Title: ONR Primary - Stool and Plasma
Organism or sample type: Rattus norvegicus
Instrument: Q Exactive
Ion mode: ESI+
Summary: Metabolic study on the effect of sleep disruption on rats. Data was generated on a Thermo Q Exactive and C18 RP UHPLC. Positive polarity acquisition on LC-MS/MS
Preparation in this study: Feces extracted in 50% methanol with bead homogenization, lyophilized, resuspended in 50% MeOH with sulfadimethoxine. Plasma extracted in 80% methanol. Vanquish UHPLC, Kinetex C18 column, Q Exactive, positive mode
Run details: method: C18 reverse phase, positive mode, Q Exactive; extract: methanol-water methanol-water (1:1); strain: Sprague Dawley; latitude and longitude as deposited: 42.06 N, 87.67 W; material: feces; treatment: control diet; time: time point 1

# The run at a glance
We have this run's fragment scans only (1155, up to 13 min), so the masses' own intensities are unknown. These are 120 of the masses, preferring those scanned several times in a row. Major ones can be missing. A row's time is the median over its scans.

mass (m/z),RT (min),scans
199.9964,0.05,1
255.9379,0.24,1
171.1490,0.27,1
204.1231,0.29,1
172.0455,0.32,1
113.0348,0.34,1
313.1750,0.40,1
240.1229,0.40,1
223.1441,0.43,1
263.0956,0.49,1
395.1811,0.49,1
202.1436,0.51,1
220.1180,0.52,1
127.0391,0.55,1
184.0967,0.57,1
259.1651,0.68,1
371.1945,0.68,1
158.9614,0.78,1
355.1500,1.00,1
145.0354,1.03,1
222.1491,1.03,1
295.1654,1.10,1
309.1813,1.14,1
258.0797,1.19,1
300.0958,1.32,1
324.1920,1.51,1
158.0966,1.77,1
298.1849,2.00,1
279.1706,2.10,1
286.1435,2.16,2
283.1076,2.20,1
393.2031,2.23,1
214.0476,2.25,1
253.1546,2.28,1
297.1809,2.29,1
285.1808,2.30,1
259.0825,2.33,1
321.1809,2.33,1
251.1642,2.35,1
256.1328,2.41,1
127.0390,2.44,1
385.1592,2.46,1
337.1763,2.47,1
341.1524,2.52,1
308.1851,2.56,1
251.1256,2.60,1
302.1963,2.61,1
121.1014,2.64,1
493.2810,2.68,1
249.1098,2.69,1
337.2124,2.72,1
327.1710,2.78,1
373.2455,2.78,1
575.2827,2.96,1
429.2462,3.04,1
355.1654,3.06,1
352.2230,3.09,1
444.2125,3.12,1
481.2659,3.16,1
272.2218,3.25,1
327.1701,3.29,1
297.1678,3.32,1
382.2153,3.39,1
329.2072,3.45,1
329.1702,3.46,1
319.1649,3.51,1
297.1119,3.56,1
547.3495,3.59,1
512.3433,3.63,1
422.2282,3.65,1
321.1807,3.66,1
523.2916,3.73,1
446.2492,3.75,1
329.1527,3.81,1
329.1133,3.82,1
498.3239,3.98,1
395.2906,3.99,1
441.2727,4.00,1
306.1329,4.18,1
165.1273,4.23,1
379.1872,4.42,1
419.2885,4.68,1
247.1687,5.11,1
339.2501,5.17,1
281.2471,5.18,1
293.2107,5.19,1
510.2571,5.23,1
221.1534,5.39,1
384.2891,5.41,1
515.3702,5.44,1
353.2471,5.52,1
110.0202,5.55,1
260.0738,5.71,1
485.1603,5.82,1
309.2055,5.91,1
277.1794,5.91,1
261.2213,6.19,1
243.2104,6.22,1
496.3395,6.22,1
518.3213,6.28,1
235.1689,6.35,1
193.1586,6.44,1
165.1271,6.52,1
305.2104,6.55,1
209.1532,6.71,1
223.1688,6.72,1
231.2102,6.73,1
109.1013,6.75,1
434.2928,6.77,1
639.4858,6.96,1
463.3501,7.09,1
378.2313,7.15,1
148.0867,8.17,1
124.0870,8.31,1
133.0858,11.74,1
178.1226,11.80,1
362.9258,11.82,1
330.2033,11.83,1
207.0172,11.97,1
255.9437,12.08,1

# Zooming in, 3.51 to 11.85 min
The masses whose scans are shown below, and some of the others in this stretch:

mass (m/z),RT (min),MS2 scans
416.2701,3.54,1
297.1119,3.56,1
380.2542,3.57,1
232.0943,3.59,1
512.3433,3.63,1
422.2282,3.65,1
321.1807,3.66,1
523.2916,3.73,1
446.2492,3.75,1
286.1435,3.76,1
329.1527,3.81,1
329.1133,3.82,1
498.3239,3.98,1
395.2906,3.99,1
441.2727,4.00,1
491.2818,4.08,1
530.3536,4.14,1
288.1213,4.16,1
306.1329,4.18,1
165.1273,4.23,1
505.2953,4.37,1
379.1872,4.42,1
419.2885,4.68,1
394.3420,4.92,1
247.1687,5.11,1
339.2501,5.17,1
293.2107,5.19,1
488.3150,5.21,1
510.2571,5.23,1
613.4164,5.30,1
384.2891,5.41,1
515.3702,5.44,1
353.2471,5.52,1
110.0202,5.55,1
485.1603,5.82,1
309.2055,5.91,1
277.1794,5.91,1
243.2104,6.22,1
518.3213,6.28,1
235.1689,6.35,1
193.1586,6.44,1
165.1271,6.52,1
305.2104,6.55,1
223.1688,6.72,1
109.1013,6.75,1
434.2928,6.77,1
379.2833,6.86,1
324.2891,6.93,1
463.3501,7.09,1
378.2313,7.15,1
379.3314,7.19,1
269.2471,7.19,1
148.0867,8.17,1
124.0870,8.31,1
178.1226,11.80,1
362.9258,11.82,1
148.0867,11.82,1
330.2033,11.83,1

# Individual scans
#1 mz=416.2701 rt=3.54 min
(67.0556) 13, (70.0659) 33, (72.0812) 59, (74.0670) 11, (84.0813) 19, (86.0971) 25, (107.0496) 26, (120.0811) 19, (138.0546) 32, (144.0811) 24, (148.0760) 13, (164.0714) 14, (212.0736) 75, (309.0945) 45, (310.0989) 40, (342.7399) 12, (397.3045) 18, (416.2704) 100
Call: Small ions: 144.0811 C10H10N+, 120.0811 C8H10N+, 107.0496 C7H7O+, 86.0971 C5H12N+, 84.0813 C5H10N+, 72.0812 C4H10N+. Formula: undetermined. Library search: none.

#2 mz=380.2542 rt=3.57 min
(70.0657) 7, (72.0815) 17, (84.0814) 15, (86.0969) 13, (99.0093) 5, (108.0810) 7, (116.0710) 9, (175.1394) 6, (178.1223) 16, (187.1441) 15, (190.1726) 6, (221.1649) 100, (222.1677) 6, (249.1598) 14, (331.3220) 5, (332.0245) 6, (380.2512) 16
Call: Composition C20H34N3O4+; not identified further.
Peak assignments: 70.0657: C4H8N+ | 72.0815: C4H10N+ | 84.0814: C5H10N+ | 86.0969: C5H12N+ | 108.0810: C7H10N+ | 116.0710: C5H10NO2+ | 178.1223: C11H16NO+ | 187.1441: C9H19N2O2+ | 221.1649: C13H21N2O+ | 249.1598: C14H21N2O2+ | 380.2512: precursor

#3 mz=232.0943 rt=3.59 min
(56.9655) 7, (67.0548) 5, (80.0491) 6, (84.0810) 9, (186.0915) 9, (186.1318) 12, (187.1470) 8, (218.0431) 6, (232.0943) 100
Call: Composition C11H15NNaO3+; not identified further. Another ion of the same compound would help confirm this.

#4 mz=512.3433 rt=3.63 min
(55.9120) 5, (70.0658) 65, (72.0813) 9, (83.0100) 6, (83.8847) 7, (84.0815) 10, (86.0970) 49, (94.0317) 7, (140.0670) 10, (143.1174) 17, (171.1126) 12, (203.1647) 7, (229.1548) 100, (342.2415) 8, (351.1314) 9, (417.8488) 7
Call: Likely formula C25H45N5O6 ([M+H]+, ion C25H46N5O6+).
Peak assignments: 70.0658: C4H8N+ | 72.0813: C4H10N+ | 84.0815: C5H10N+ | 86.0970: C5H12N+ | 143.1174: C7H15N2O+ | 171.1126: C8H15N2O2+ | 203.1647: C11H23O3+ | 229.1548: C11H21N2O3+

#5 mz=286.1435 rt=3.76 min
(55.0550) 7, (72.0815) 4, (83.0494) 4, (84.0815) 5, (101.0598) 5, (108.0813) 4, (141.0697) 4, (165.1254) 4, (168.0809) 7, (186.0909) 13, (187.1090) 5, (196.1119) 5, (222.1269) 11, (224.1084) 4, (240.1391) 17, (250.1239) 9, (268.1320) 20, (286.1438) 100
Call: Likely formula C17H19NO3 ([M+H]+, ion C17H20NO3+).
Peak assignments: 55.0550: C4H7+ | 72.0815: C4H10N+ | 83.0494: C5H7O+ | 84.0815: C5H10N+ | 101.0598: C5H9O2+ | 108.0813: C7H10N+ | 141.0697: C11H9+ | 168.0809: C12H10N+ | 186.0909: C12H12NO+ | 196.1119: C14H14N+ (loss of C3H6O3) | 240.1391: C16H18NO+ (loss of CH2O2) | 250.1239: C17H16NO+ (loss of 2 H2O) | 286.1438: precursor

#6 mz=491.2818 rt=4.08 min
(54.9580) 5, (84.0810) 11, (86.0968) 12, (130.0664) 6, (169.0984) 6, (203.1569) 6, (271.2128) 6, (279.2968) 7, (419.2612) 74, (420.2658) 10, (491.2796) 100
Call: Small ions: 86.0968 C5H12N+, 84.0810 C5H10N+. Formula: undetermined. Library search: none.

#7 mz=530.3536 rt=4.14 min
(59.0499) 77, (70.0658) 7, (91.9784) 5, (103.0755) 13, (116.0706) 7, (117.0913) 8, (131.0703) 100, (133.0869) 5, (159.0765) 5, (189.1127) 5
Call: Small ions: 159.0765 C6H11N2O3+, 131.0703 C6H11O3+, 117.0913 C6H13O2+, 116.0706 C5H10NO2+, 103.0755 C5H11O2+, 70.0658 C4H8N+. Formula: undetermined. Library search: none.

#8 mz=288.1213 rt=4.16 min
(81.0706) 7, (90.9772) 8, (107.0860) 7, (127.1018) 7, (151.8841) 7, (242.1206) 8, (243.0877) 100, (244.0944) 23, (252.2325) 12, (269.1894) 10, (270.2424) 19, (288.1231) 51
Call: Small ions: 107.0860 C8H11+, 81.0706 C6H9+. Formula: undetermined. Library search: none.

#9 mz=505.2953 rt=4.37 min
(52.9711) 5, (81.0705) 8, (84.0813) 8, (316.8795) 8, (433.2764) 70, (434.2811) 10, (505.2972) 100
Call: Small ions: 84.0813 C5H10N+, 81.0705 C6H9+. Formula: undetermined. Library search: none.

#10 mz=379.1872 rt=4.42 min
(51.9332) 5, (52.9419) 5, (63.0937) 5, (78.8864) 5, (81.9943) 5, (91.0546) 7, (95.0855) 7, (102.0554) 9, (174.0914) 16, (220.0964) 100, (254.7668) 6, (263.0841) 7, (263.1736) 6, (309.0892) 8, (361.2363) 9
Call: Small ions: 102.0554 C4H8NO2+, 95.0855 C7H11+, 91.0546 C7H7+. Formula: undetermined. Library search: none.

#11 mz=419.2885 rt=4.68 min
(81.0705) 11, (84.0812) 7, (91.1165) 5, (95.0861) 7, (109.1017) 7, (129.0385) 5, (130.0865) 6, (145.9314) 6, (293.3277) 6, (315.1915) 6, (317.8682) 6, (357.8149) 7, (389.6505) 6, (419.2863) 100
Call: Ion formula probably C22H40N2NaO4+. Another ion of the same compound would help confirm this.

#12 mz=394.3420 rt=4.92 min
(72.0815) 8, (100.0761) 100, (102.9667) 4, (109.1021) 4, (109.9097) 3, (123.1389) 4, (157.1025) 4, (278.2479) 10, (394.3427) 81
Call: Likely formula C23H43N3O2 ([M+H]+, ion C23H44N3O2+). A better scan would help confirm this.
Peak assignments: 72.0815: C4H10N+ | 100.0761: C5H10NO+ | 109.1021: C8H13+ | 278.2479: C18H32NO+ | 394.3427: precursor
Candidates for C23H43N3O2 [M+H]+, with the chance of each: 0.13 CCCCCC=CCC=CCCCC(=O)NCCCCNCCCNC(C)=O (in silico) | 0.87 something else

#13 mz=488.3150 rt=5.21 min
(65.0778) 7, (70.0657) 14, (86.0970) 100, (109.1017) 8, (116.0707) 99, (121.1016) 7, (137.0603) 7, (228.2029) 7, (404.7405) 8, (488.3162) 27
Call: Ion formula probably C27H47NNaO3S+. Another ion of the same compound would help confirm this.
Peak assignments: 70.0657: C4H8N+ | 86.0970: C5H12N+ | 109.1017: C8H13+ | 116.0707: C5H10NO2+ | 121.1016: C9H13+ | 137.0603: C8H9O2+ | 488.3162: precursor

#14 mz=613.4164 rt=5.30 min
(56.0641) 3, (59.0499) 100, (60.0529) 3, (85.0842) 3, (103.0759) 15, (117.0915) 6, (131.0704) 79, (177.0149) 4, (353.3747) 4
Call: Ion formula probably C30H61O12+. Another ion of the same compound would help confirm this.
Peak assignments: 59.0499: C3H7O+ | 103.0759: C5H11O2+ | 117.0915: C6H13O2+ | 131.0704: C6H11O3+

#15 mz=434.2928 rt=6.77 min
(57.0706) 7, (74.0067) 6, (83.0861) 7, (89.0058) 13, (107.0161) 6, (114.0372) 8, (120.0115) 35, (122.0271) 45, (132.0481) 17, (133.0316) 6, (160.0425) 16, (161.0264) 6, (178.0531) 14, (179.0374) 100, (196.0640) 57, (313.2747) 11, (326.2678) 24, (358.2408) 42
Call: Likely formula C22H43NO5S ([M+H]+, ion C22H44NO5S+). Likely class: Carboxylic acids and derivatives.
Peak assignments: 57.0706: C4H9+ | 74.0067: C2H4NS+ | 83.0861: C6H11+ | 89.0058: C3H5OS+ | 107.0161: C3H7O2S+ | 114.0372: C5H8NS+ | 120.0115: C3H6NO2S+ | 122.0271: C3H8NO2S+ | 132.0481: C5H10NOS+ | 133.0316: C5H9O2S+ | 160.0425: C6H10NO2S+ | 161.0264: C6H9O3S+ | 178.0531: C6H12NO3S+ | 179.0374: C6H11O4S+ | 196.0640: C6H14NO4S+ | 313.2747: C19H37O3+ | 358.2408: C19H36NO3S+ (loss of C3H8O2)
Candidates for C22H43NO5S [M+H]+, with the chance of each: 0.50 CCCCCCCCCCCCCCCC(=O)NC(CSCC(O)CO)C(=O)O | 0.09 CCCCCCCCCCCCCCCC(=O)NC(CSC(CO)CO)C(=O)O | 0.41 something else

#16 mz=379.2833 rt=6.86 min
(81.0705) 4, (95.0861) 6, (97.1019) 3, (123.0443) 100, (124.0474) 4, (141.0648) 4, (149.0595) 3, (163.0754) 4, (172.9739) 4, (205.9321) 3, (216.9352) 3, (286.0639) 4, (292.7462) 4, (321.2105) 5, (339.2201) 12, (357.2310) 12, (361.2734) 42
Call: Likely formula C23H38O4 ([M+H]+, ion C23H39O4+).
Peak assignments: 95.0861: C7H11+ | 123.0443: C7H7O2+ | 163.0754: C10H11O2+ | 361.2734: C23H37O3+ (loss of H2O)

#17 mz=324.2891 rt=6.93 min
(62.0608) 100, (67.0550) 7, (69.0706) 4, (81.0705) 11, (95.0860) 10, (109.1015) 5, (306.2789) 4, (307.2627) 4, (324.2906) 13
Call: Lipid NAE 18:2 (C20H37NO2, [M+H]+); chains and positions are not fixed.
Peak assignments: 62.0608: C2H8NO+ | 67.0550: C5H7+ | 69.0706: C5H9+ | 81.0705: C6H9+ | 95.0860: C7H11+ | 109.1015: C8H13+ | 324.2906: precursor

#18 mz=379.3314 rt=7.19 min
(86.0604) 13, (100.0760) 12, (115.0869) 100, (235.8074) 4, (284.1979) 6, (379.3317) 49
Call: Composition C23H43N2O2+; not identified further.
Peak assignments: 86.0604: C4H8NO+ | 100.0760: C5H10NO+ | 115.0869: C5H11N2O+ | 379.3317: precursor

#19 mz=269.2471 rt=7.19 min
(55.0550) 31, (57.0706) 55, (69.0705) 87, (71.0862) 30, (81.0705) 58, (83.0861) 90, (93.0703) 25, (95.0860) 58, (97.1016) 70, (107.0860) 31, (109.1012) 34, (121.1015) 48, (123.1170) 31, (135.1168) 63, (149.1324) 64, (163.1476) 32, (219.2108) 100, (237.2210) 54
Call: Composition C17H33O2+; not identified further. Likely class: Fatty Acyls.
Peak assignments: 55.0550: C4H7+ | 57.0706: C4H9+ | 69.0705: C5H9+ | 71.0862: C5H11+ | 81.0705: C6H9+ | 83.0861: C6H11+ | 93.0703: C7H9+ | 95.0860: C7H11+ | 97.1016: C7H13+ | 107.0860: C8H11+ | 109.1012: C8H13+ | 121.1015: C9H13+ | 123.1170: C9H15+ | 135.1168: C10H15+ | 219.2108: C16H27+ | 237.2210: C16H29O+ (loss of CH4O)
Candidates for C17H34O3 [M+H-H2O]+, with the chance of each: 0.07 methyl 7-hydroxyhexadecanoate, CCCCCCCCCC(O)CCCCCC(=O)OC | 0.07 methyl 10-hydroxyhexadecanoate, CCCCCCC(O)CCCCCCCCC(=O)OC | 0.06 methyl 8-hydroxyhexadecanoate, CCCCCCCCC(O)CCCCCCC(=O)OC | 0.05 methyl 6-hydroxyhexadecanoate, CCCCCCCCCCC(O)CCCCC(=O)OC | 0.03 methyl 9-hydroxyhexadecanoate, CCCCCCCC(O)CCCCCCCC(=O)OC | 0.72 something else

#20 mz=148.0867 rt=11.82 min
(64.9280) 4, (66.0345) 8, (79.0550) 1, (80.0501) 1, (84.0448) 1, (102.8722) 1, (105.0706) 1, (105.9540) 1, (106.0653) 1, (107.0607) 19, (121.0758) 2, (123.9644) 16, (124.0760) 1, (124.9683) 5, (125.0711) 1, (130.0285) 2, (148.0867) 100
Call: Composition C8H10N3+; not identified further.
Peak assignments: 66.0345: C4H4N+ (loss of C4H6N2) | 80.0501: C5H6N+ (loss of C3H4N2) | 106.0653: C7H8N+ (loss of CH2N2) | 107.0607: C6H7N2+ (loss of C2H3N) | 121.0758: C7H9N2+ (loss of HCN) | 148.0867: precursor

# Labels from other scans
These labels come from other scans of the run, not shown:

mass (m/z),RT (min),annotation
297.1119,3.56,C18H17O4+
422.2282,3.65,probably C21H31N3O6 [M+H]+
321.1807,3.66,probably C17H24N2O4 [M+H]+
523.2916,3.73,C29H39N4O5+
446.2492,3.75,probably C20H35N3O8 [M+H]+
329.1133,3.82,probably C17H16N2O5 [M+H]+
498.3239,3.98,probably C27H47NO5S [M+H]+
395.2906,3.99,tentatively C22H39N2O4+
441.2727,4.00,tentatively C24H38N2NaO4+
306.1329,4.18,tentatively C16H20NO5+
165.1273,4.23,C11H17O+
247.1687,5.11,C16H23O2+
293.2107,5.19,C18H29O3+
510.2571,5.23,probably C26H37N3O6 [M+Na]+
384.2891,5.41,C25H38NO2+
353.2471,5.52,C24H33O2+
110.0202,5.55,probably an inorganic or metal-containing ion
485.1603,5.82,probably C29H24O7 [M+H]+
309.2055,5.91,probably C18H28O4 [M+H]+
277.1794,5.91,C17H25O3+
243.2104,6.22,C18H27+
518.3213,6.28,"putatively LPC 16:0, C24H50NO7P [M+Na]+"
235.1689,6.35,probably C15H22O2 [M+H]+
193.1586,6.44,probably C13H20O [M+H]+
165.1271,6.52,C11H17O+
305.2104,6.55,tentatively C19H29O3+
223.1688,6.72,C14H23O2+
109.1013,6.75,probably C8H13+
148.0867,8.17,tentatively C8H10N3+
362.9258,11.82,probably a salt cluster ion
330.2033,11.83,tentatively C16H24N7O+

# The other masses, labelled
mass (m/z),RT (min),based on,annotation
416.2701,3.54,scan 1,no label
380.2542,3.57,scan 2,C20H34N3O4+
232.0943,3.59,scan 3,probably C11H15NNaO3+
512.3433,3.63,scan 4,probably C25H45N5O6 [M+H]+
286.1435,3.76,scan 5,probably C17H19NO3 [M+H]+
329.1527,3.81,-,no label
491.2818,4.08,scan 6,no label
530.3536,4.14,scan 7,no label
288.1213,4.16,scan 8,no label
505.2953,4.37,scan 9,no label
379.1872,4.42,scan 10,no label
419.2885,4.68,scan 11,tentatively C22H40N2NaO4+
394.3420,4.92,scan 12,probably C23H43N3O2 [M+H]+
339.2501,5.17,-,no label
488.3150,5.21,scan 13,tentatively C27H47NNaO3S+
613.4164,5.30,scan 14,tentatively C30H61O12+
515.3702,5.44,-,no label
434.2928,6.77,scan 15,probably C22H43NO5S [M+H]+
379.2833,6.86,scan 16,probably C23H38O4 [M+H]+
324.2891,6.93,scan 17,"NAE 18:2, C20H37NO2 [M+H]+"
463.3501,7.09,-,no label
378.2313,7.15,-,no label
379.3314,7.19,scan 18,C23H43N2O2+
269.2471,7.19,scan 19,C17H33O2+
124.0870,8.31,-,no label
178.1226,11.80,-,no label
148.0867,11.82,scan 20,C8H10N3+